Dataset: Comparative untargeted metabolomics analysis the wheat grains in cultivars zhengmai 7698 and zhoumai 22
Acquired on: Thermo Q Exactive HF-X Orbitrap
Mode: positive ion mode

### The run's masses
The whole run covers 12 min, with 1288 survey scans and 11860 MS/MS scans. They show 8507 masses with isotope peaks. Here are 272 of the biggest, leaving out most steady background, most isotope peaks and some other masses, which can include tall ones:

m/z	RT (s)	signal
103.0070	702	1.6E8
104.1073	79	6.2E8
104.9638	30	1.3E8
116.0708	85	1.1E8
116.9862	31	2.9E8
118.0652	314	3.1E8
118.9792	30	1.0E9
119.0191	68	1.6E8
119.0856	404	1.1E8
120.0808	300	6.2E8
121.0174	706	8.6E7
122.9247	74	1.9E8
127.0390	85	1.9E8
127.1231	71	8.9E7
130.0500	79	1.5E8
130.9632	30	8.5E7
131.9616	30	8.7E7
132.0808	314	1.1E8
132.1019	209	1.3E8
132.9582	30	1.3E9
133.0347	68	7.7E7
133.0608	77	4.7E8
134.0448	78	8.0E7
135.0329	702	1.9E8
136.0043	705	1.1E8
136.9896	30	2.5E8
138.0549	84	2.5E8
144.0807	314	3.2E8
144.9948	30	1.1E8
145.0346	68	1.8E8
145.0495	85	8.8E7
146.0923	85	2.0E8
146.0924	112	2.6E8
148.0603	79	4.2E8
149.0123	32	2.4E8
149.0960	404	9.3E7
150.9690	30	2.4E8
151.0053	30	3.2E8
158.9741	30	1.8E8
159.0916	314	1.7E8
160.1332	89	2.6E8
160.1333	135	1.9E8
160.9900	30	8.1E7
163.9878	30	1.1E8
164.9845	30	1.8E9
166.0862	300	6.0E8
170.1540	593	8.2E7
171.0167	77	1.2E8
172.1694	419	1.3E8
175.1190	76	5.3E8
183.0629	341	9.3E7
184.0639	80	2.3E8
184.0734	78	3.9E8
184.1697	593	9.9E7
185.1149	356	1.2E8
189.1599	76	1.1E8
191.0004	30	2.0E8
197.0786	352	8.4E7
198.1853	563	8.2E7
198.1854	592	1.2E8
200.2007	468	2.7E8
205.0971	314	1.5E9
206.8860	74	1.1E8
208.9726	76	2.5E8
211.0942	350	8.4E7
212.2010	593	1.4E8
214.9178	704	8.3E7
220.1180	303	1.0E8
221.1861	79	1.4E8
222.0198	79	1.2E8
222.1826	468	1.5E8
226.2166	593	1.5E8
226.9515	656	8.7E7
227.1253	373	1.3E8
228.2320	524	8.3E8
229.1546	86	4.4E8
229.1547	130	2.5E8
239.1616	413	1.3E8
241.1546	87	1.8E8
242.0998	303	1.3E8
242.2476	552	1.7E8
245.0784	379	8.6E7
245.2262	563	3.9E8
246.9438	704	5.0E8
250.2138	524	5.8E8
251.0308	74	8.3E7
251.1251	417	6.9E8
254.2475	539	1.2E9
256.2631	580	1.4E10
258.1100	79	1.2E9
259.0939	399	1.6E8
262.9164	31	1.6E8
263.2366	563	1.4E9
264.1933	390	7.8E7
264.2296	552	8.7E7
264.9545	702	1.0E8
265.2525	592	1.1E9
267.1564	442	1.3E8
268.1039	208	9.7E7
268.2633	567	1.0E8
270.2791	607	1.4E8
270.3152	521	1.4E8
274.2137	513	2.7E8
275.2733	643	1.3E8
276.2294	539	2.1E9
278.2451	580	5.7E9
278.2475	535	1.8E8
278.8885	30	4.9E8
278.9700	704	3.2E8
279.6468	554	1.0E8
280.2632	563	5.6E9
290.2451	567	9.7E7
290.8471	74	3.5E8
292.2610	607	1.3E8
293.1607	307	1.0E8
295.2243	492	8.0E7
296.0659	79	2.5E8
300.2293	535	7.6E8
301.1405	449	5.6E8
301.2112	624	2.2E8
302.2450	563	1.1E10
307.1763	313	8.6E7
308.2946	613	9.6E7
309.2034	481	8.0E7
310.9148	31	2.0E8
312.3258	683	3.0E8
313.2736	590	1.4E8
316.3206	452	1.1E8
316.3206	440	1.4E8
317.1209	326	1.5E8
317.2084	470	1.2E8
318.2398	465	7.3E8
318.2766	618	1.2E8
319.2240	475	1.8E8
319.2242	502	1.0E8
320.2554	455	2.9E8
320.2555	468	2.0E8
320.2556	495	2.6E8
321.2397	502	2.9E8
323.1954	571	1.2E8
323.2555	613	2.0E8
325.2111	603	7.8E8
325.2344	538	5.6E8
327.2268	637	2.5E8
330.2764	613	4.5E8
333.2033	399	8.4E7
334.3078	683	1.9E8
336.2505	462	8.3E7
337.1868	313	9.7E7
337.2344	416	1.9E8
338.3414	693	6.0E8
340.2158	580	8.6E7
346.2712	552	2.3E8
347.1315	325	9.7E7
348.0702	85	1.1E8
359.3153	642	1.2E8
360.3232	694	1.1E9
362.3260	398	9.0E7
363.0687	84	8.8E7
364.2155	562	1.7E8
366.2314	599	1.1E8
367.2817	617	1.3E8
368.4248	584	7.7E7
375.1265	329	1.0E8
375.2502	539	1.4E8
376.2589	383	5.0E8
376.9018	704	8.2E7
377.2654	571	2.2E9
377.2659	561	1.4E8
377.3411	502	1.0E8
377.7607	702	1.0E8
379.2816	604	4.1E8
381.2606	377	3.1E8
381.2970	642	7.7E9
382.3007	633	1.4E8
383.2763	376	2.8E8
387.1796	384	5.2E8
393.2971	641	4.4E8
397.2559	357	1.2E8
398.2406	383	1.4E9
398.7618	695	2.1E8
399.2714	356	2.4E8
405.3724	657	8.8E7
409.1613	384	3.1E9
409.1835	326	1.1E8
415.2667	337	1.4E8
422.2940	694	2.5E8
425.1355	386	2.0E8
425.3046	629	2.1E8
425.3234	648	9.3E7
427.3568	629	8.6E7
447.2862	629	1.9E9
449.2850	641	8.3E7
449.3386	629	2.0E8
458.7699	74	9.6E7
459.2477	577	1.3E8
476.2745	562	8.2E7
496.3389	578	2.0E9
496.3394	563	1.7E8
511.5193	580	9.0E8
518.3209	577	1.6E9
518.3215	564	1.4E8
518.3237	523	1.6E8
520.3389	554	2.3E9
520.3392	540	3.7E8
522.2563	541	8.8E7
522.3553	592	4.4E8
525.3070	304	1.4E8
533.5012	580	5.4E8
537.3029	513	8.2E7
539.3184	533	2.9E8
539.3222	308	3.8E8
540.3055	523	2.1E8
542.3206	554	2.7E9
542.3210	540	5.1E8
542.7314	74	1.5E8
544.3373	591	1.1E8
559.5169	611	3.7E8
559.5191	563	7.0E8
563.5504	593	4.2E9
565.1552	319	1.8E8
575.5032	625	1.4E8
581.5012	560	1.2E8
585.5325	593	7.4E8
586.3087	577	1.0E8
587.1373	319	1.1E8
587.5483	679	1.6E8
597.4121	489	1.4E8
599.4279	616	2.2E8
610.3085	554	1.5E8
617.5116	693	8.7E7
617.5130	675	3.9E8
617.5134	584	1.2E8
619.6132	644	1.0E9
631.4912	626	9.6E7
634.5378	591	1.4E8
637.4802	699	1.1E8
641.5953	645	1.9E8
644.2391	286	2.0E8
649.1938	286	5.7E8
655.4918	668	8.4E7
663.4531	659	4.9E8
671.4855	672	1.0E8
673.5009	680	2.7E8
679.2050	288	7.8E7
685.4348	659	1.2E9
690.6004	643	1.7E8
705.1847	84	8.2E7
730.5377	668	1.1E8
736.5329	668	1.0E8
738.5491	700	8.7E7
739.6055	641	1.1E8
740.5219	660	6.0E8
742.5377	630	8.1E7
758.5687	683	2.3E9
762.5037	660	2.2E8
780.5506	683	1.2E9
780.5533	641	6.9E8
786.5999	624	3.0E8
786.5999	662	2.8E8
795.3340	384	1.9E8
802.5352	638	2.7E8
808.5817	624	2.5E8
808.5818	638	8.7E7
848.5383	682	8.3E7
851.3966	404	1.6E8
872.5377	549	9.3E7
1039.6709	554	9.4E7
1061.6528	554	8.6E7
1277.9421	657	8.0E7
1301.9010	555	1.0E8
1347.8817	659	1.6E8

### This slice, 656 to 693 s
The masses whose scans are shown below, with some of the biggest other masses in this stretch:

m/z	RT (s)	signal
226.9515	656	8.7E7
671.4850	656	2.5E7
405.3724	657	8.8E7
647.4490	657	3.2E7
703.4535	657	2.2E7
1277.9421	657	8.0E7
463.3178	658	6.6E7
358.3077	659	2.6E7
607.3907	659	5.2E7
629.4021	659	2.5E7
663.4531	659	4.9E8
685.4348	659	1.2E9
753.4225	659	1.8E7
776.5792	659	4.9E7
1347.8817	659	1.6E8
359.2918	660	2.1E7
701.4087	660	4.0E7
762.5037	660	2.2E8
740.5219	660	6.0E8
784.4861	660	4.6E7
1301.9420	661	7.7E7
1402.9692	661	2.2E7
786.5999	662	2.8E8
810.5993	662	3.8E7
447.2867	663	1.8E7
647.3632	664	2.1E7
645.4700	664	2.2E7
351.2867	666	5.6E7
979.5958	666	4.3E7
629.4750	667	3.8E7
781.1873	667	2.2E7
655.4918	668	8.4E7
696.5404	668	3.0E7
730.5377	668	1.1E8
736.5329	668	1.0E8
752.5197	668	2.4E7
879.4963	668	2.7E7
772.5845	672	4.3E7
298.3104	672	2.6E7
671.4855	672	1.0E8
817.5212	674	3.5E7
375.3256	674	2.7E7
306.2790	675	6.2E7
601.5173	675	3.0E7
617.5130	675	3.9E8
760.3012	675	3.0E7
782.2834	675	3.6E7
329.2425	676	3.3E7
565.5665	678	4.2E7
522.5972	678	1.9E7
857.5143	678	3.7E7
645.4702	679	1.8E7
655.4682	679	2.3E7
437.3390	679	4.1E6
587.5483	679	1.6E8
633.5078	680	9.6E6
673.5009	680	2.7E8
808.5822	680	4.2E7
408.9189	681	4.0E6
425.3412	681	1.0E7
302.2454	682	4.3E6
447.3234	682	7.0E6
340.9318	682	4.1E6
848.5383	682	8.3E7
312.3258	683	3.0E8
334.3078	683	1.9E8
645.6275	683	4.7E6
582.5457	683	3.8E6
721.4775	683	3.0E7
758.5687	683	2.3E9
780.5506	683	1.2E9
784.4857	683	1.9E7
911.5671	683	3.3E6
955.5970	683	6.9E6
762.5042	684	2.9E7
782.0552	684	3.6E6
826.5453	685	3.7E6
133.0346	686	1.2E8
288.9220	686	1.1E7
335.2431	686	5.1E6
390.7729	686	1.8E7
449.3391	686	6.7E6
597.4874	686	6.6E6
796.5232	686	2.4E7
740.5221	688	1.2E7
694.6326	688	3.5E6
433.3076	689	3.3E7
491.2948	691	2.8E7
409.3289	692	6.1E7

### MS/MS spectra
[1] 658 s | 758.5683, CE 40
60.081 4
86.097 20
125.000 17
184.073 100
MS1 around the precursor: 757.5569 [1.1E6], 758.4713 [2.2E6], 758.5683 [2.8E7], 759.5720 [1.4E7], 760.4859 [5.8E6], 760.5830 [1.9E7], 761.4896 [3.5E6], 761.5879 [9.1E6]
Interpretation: PC 34:2, C42H80NO8P, [M+H]+; phosphatidylcholine by its class-specific fragments. Only the total of carbons and double bonds is known.
Annotated peaks: 86.097 C5H12N+ | 125.000 C2H6O4P+ | 184.073 C5H15NO4P+

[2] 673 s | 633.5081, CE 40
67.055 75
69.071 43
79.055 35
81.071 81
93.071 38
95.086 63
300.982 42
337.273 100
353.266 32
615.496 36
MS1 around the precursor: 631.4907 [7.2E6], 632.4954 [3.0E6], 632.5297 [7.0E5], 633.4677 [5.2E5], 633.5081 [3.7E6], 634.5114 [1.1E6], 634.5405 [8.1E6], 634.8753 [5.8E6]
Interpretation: Best ion formula, uncertain: C39H69O6+.
Annotated peaks: 67.055 C5H7+ | 69.071 C5H9+ | 79.055 C6H7+ | 81.071 C6H9+ | 93.071 C7H9+ | 95.086 C7H11+ | 337.273 C21H37O3+

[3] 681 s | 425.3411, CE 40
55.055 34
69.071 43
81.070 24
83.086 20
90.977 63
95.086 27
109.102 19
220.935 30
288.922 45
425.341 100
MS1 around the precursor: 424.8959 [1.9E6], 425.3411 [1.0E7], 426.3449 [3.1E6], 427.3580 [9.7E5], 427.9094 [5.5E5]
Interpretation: Best ion formula, uncertain: C29H45O2+.
Annotated peaks: 55.055 C4H7+ | 69.071 C5H9+ | 81.070 C6H9+ | 83.086 C6H11+ | 95.086 C7H11+ | 109.102 C8H13+ | 425.341 C29H45O2+ (precursor)

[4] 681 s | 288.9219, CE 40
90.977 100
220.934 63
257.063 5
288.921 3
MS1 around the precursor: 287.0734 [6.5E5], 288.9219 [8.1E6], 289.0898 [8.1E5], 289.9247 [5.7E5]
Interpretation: Likely inorganic or metal-containing ion.

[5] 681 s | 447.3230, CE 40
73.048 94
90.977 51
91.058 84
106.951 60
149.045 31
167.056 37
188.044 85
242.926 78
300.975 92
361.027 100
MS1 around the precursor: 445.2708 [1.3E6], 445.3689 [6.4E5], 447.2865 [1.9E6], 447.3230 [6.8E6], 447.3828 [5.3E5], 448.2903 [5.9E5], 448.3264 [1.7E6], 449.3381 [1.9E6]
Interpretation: Formula: undetermined. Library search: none.

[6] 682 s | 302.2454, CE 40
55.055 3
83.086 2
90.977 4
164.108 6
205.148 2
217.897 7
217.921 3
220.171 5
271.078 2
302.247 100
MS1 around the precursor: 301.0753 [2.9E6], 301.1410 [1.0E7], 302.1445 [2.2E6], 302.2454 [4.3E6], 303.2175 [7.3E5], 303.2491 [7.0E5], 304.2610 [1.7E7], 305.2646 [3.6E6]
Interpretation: Low-mass fragments fit 83.086 C6H11+, 55.055 C4H7+. Formula: undetermined. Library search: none.

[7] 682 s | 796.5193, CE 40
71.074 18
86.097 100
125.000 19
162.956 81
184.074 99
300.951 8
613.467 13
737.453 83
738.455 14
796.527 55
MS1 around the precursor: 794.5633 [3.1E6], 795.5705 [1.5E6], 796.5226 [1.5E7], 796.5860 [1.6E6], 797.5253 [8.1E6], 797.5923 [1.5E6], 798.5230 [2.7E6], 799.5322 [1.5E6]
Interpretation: This mass peaks at the same time as that of scan 1, and the two masses fit one molecule, C42H80NO8P, as [M+H]+ there and [M+K]+ here. Going by this scan only: Low-mass fragments fit 86.097 C5H12N+. Formula: undetermined. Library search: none.

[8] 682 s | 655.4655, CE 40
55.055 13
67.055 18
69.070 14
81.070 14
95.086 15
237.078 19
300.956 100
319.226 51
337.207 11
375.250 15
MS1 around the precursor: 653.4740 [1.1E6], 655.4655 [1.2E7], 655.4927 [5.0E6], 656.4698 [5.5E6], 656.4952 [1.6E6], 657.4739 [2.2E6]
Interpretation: Low-mass fragments fit 95.086 C7H11+, 81.070 C6H9+, 69.070 C5H9+, 67.055 C5H7+, 55.055 C4H7+. Formula: undetermined. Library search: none.

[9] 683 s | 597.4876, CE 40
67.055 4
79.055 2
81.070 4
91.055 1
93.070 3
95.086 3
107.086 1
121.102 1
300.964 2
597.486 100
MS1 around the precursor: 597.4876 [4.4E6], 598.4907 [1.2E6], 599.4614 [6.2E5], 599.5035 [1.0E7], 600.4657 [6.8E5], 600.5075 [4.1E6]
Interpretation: Low-mass fragments fit 121.102 C9H13+, 107.086 C8H11+, 95.086 C7H11+, 93.070 C7H9+, 91.055 C7H7+, 81.070 C6H9+, 79.055 C6H7+, 67.055 C5H7+. Possible markers: 91.055 (benzyl or tropylium). Formula: undetermined. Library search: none.

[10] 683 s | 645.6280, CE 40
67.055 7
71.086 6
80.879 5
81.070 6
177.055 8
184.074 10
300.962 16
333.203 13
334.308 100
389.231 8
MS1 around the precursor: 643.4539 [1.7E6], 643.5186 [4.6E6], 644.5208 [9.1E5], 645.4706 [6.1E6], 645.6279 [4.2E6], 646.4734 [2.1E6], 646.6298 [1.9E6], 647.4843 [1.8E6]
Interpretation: [2M+Na]+ of C20H41NO; a weak lead is Icosanamide, CCCCCCCCCCCCCCCCCCCC(N)=O or something close to it. Likely class: Fatty Acyls. Another ion of the same compound would help confirm this. The spectrum may be mixed.
Annotated peaks: 67.055 C5H7+ | 71.086 C5H11+ | 81.070 C6H9+ | 334.308 C20H41NNaO+

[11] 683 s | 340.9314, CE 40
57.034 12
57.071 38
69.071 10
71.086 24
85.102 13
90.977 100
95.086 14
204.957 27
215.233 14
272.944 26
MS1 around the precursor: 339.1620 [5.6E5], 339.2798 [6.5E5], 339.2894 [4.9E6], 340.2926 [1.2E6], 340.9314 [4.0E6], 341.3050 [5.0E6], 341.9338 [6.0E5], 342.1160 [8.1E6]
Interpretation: Low-mass fragments fit 95.086 C7H11+, 85.102 C6H13+, 71.086 C5H11+, 69.071 C5H9+, 57.071 C4H9+, 57.034 C3H5O+. Formula: undetermined. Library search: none. The spectrum may be mixed.

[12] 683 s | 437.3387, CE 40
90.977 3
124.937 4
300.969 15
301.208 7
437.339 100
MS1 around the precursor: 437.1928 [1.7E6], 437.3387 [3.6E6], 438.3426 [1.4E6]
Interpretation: Composition C28H46NaO2+; not identified further. Another ion of the same compound would help confirm this.

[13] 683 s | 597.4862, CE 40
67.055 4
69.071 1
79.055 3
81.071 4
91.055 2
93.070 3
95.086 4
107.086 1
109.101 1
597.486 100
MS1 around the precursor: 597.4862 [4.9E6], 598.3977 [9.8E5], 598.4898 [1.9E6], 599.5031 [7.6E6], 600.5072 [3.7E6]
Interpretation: Best ion formula, uncertain: C39H65O4+.
Annotated peaks: 67.055 C5H7+ | 69.071 C5H9+ | 79.055 C6H7+ | 81.071 C6H9+ | 91.055 C7H7+ | 93.070 C7H9+ | 95.086 C7H11+ | 107.086 C8H11+ | 109.101 C8H13+ | 597.486 C39H65O4+ (precursor)

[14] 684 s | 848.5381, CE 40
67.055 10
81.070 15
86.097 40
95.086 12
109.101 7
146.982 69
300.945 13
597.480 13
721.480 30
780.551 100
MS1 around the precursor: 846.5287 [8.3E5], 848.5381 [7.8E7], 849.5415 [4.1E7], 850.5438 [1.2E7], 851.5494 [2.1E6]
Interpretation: Low-mass fragments fit 109.101 C8H13+, 95.086 C7H11+, 86.097 C5H12N+, 81.070 C6H9+, 67.055 C5H7+. Possible markers: 86.097 (leucine or isoleucine immonium). Formula: undetermined. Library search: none.

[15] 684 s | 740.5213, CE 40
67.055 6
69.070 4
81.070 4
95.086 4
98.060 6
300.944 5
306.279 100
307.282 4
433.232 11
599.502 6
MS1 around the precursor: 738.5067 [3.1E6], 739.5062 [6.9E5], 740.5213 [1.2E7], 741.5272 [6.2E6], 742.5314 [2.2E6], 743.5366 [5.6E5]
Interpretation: [M+H]+ of C41H74NO8P; a weak lead is LNAPE 18:2/N-18:2, CCCCCC=CCC=CCCCCCCCC(=O)NCCOP(=O)(O)OCC(O)COC(=O)CCCCCCCC=CCC=CCCCCC or something close to it. Likely class: Glycerophospholipids.
Annotated peaks: 67.055 C5H7+ | 81.070 C6H9+ | 95.086 C7H11+ | 98.060 C5H8NO+ | 306.279 C20H36NO+

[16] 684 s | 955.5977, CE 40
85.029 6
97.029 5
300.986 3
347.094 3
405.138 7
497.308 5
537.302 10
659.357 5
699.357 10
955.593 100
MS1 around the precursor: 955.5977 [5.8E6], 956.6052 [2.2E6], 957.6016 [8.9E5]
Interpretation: Low-mass fragments fit 97.029 C5H5O2+, 85.029 C4H5O2+. Formula: undetermined. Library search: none.

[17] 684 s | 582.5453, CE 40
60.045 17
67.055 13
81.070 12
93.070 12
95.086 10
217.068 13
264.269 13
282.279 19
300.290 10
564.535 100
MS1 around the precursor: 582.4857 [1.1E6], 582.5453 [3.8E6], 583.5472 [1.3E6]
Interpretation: Ion C36H72NO4+, likely [M+H]+ of C36H71NO4; structure open.
Annotated peaks: 60.045 C2H6NO+ | 67.055 C5H7+ | 81.070 C6H9+ | 93.070 C7H9+ | 95.086 C7H11+ | 264.269 C18H34N+ | 282.279 C18H36NO+ | 300.290 C18H38NO2+ | 564.535 C36H70NO3+

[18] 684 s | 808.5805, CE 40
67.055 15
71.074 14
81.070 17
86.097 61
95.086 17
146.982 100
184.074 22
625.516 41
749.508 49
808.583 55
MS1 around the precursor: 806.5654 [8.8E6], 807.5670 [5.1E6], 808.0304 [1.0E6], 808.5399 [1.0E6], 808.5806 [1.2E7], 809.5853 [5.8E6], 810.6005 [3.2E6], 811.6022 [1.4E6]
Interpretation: Best ion formula, uncertain: C44H84NNaO8P+. Likely class: Glycerophospholipids.
Annotated peaks: 67.055 C5H7+ | 81.070 C6H9+ | 86.097 C5H12N+ | 95.086 C7H11+ | 146.982 C2H5NaO4P+ | 749.508 C41H75NaO8P+ | 808.583 C44H84NNaO8P+ (precursor)

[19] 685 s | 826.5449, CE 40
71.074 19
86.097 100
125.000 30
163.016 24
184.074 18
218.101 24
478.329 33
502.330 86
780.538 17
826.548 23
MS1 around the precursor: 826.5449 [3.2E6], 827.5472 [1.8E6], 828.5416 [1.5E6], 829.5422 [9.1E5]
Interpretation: Low-mass fragments fit 86.097 C5H12N+. Formula: undetermined. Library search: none.

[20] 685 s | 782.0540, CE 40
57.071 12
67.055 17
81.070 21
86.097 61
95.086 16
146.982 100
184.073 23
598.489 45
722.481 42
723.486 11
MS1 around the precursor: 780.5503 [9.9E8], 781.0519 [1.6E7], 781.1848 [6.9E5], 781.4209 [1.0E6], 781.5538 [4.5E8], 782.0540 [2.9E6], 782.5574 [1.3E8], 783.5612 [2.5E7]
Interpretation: Low-mass fragments fit 95.086 C7H11+, 86.097 C5H12N+, 81.070 C6H9+, 67.055 C5H7+, 57.071 C4H9+. Formula: undetermined. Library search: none. The spectrum may be mixed.

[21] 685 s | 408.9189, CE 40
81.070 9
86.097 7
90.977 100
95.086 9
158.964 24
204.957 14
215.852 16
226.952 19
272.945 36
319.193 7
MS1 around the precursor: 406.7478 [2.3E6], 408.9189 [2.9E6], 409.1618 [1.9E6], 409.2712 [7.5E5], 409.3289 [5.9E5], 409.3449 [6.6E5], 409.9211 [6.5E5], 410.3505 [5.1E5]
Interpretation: Low-mass fragments fit 95.086 C7H11+, 86.097 C5H12N+, 81.070 C6H9+. Formula: undetermined. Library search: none. The spectrum may be mixed.

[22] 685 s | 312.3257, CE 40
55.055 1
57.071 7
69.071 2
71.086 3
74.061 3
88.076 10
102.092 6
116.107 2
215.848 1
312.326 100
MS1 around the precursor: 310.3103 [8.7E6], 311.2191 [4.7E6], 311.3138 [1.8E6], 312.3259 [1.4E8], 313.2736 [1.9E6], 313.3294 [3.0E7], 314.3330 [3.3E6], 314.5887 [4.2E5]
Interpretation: Elutes with scan 10, and together they fit one molecule, C20H41NO, as [2M+Na]+ there and [M+H]+ here. [M+H]+ of C20H41NO; a weak lead is Icosanamide, CCCCCCCCCCCCCCCCCCCC(N)=O or something close to it.
Possible structures for C20H41NO [M+H]+ (probability): Icosanamide, CCCCCCCCCCCCCCCCCCCC(N)=O, p=0.35 | something else, p=0.65
Annotated peaks: 55.055 C4H7+ | 57.071 C4H9+ | 69.071 C5H9+ | 71.086 C5H11+ | 74.061 C3H8NO+ | 88.076 C4H10NO+ | 102.092 C5H12NO+ | 116.107 C6H14NO+ | 312.326 C20H42NO+ (precursor)

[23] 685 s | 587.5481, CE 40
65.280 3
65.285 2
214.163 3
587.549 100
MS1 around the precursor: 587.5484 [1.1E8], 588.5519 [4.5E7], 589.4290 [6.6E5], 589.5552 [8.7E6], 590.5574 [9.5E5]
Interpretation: Composition C36H72N2NaO2+; not identified further. Another ion of the same compound would help confirm this.

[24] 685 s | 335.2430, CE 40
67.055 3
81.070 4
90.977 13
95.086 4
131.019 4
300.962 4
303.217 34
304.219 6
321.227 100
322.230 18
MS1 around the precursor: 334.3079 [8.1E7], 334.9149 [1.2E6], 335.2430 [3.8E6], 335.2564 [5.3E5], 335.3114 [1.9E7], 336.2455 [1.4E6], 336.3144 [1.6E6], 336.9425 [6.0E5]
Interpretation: Neutral losses: CH4O to 303.217. Formula candidates: C17H35O6+ 0.33. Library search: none. The spectrum may be mixed.

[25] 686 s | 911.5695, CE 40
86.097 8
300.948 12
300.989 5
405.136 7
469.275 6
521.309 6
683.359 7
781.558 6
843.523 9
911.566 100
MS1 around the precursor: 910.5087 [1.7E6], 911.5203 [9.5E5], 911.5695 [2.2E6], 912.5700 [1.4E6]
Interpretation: Low-mass fragments fit 86.097 C5H12N+. Possible markers: 86.097 (leucine or isoleucine immonium). Formula: undetermined. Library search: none.

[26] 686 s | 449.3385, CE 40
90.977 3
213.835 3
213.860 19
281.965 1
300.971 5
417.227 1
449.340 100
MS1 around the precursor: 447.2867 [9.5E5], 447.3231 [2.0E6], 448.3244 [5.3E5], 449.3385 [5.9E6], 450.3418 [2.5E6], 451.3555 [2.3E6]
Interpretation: Composition C29H46NaO2+; not identified further. Another ion of the same compound would help confirm this.

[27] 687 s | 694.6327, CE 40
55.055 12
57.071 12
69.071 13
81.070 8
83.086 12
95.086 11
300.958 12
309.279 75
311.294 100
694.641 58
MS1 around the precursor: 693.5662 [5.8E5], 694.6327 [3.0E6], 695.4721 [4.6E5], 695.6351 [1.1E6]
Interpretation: Formula candidates: C43H84NO5+ 0.70. If C43H84NO5+: assigned ions: 311.294 C20H39O2+, 309.279 C20H37O2+, 95.086 C7H11+, 83.086 C6H11+, 81.070 C6H9+, 69.071 C5H9+, 57.071 C4H9+, 55.055 C4H7+. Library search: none.

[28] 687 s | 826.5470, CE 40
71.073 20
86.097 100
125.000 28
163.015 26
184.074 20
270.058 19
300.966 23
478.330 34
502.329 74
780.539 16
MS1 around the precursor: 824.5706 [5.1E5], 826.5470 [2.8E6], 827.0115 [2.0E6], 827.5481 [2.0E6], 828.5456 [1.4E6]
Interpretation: Low-mass fragments fit 86.097 C5H12N+. Formula: undetermined. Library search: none.

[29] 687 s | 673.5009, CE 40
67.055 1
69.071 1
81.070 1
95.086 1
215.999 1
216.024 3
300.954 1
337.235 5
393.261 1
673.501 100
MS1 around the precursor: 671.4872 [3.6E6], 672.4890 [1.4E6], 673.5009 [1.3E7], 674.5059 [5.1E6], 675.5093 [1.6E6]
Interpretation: Best ion formula, uncertain: C39H70NaO7+.
Annotated peaks: 67.055 C5H7+ | 69.071 C5H9+ | 81.070 C6H9+ | 95.086 C7H11+ | 337.235 C18H34NaO4+ | 393.261 C21H38NaO5+ | 673.501 C39H70NaO7+ (precursor)

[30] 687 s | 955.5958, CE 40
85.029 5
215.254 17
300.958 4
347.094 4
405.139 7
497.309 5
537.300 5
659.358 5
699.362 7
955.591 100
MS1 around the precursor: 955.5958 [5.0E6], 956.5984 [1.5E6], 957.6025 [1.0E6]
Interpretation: Low-mass fragments fit 85.029 C4H5O2+. Formula: undetermined. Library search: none.

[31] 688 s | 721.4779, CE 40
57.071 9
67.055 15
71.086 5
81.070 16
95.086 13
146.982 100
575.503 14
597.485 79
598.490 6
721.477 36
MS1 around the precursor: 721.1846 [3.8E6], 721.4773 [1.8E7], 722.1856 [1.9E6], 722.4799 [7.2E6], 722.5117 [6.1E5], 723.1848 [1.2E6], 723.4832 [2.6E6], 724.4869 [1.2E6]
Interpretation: Low-mass fragments fit 95.086 C7H11+, 81.070 C6H9+, 67.055 C5H7+, 57.071 C4H9+. Formula candidates: C39H71NaO8P+ 0.27. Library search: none.

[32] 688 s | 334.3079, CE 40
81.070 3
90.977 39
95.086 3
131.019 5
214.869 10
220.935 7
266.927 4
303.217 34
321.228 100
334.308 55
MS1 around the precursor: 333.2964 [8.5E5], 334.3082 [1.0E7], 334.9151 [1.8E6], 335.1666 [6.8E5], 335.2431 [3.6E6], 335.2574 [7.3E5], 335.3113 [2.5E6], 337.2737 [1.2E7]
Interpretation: Appears at about the same time as scan 10, and the two masses fit one molecule, C20H41NO, as [2M+Na]+ there and [M+Na]+ here. So this ion is probably C20H41NNaO+.

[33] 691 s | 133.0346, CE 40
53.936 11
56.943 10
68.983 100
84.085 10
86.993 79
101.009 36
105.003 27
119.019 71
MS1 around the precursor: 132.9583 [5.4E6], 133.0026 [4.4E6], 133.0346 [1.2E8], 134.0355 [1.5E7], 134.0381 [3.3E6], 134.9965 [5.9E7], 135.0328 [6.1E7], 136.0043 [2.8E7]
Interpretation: Probably not a sample metabolite as such: magnesium adduct ion, MgC3H9O4+.

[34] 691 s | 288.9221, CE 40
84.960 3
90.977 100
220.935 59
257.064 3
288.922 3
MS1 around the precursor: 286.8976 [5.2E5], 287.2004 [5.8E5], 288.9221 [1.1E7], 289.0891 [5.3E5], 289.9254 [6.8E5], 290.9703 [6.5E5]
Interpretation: Likely inorganic or metal-containing ion.

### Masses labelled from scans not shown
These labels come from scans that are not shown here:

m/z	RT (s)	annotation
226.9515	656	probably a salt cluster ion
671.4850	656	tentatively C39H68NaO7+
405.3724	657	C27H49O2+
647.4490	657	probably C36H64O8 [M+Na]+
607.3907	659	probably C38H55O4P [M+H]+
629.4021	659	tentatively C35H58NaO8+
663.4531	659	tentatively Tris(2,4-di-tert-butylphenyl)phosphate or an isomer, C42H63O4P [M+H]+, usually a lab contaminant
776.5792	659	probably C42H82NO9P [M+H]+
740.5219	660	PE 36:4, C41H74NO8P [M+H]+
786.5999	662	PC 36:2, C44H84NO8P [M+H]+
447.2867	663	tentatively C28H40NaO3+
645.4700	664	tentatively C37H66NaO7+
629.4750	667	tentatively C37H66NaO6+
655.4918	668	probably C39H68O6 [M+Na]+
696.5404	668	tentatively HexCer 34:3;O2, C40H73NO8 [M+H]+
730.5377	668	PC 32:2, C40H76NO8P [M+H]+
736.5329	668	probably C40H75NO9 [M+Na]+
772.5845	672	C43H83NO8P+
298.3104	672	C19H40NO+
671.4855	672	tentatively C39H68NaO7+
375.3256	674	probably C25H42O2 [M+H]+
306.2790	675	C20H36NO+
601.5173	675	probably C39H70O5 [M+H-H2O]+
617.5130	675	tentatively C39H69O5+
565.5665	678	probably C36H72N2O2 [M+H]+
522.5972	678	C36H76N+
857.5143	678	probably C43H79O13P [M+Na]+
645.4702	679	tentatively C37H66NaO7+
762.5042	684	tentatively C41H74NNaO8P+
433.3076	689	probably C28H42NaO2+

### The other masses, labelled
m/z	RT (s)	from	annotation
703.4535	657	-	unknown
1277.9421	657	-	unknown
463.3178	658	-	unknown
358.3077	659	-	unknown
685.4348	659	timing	probably [M+Na]+ of the molecule that gives 663.4531 (tentatively Tris(2,4-di-tert-butylphenyl)phosphate or an isomer), usually a lab contaminant
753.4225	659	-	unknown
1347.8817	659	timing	probably [2M+Na]+ of the molecule that gives 663.4531 (tentatively Tris(2,4-di-tert-butylphenyl)phosphate or an isomer), usually a lab contaminant
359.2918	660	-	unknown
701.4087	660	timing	probably [M+K]+ of the molecule that gives 663.4531 (tentatively Tris(2,4-di-tert-butylphenyl)phosphate or an isomer), usually a lab contaminant
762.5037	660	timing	probably [M+Na]+ of the molecule that gives 740.5219 (PE 36:4)
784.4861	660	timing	probably [M+2Na-H]+ of the molecule that gives 740.5219 (PE 36:4)
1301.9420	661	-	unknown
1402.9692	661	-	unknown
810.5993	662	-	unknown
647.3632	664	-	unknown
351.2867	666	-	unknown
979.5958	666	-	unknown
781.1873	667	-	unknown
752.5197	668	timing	probably [M+Na]+ of the molecule that gives 730.5377 (PC 32:2)
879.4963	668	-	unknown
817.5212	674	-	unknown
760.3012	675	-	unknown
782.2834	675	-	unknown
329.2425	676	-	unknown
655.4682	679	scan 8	unknown
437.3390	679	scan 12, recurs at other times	probably C28H46NaO2+ (perhaps background, or a peak's tail)
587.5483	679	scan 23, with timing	probably [M+Na]+ of the molecule that gives 565.5665 (C36H72N2O2)
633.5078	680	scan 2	tentatively C39H69O6+
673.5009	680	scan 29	tentatively C39H70NaO7+
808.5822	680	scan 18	tentatively C44H84NNaO8P+
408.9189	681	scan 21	unknown
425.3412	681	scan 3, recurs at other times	tentatively C29H45O2+ (perhaps background, or a peak's tail)
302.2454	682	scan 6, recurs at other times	unknown (perhaps background, or a peak's tail)
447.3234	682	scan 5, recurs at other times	unknown (perhaps background, or a peak's tail)
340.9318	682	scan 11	unknown
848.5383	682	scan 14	unknown
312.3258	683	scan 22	tentatively Icosanamide or an isomer, C20H41NO [M+H]+
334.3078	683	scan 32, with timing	probably [M+Na]+ of the molecule that gives 312.3258 (tentatively Icosanamide or an isomer)
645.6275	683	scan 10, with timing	probably [2M+Na]+ of the molecule that gives 312.3258 (tentatively Icosanamide or an isomer)
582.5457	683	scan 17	probably C36H71NO4 [M+H]+
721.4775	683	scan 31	unknown
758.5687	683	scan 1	PC 34:2, C42H80NO8P [M+H]+
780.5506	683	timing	probably [M+Na]+ of the molecule that gives 758.5687 (PC 34:2)
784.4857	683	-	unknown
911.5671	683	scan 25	unknown
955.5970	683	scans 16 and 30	unknown
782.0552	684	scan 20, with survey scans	probably an isotope peak of 781.0520
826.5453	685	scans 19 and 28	unknown
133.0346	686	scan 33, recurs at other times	probably a magnesium adduct ion (perhaps background, or a peak's tail)
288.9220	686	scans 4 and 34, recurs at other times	probably an inorganic or metal-containing ion (perhaps background, or a peak's tail)
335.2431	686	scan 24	unknown
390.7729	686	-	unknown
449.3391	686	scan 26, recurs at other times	probably C29H46NaO2+ (perhaps background, or a peak's tail)
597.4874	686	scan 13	tentatively C39H65O4+
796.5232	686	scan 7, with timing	probably [M+K]+ of the molecule that gives 758.5687 (PC 34:2)
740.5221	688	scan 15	tentatively LNAPE 18:2/N-18:2 or an isomer, C41H74NO8P [M+H]+
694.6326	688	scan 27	unknown
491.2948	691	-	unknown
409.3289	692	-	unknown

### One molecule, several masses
- At 659 s, 4 masses probably come from one molecule, tentatively Tris(2,4-di-tert-butylphenyl)phosphate or an isomer (C42H63O4P), usually a lab contaminant: 663.4531 [M+H]+, 685.4348 [M+Na]+, 701.4087 [M+K]+ and 1347.8817 [2M+Na]+.
- At 660 s, 3 masses probably come from one molecule, PE 36:4 (C41H74NO8P): 740.5219 [M+H]+, 762.5037 [M+Na]+ and 784.4861 [M+2Na-H]+.
- At 668 s, 2 masses probably come from one molecule, PC 32:2 (C40H76NO8P): 730.5377 [M+H]+ and 752.5197 [M+Na]+.
- At 678 s, 2 masses probably come from one molecule, C36H72N2O2: 565.5665 [M+H]+ and 587.5483 [M+Na]+.
- At 683 s, 3 masses probably come from one molecule, tentatively Icosanamide or an isomer (C20H41NO): 312.3258 [M+H]+, 334.3078 [M+Na]+ and 645.6275 [2M+Na]+.
- At 683 s, 3 masses probably come from one molecule, PC 34:2 (C42H80NO8P): 758.5687 [M+H]+, 780.5506 [M+Na]+ and 796.5232 [M+K]+.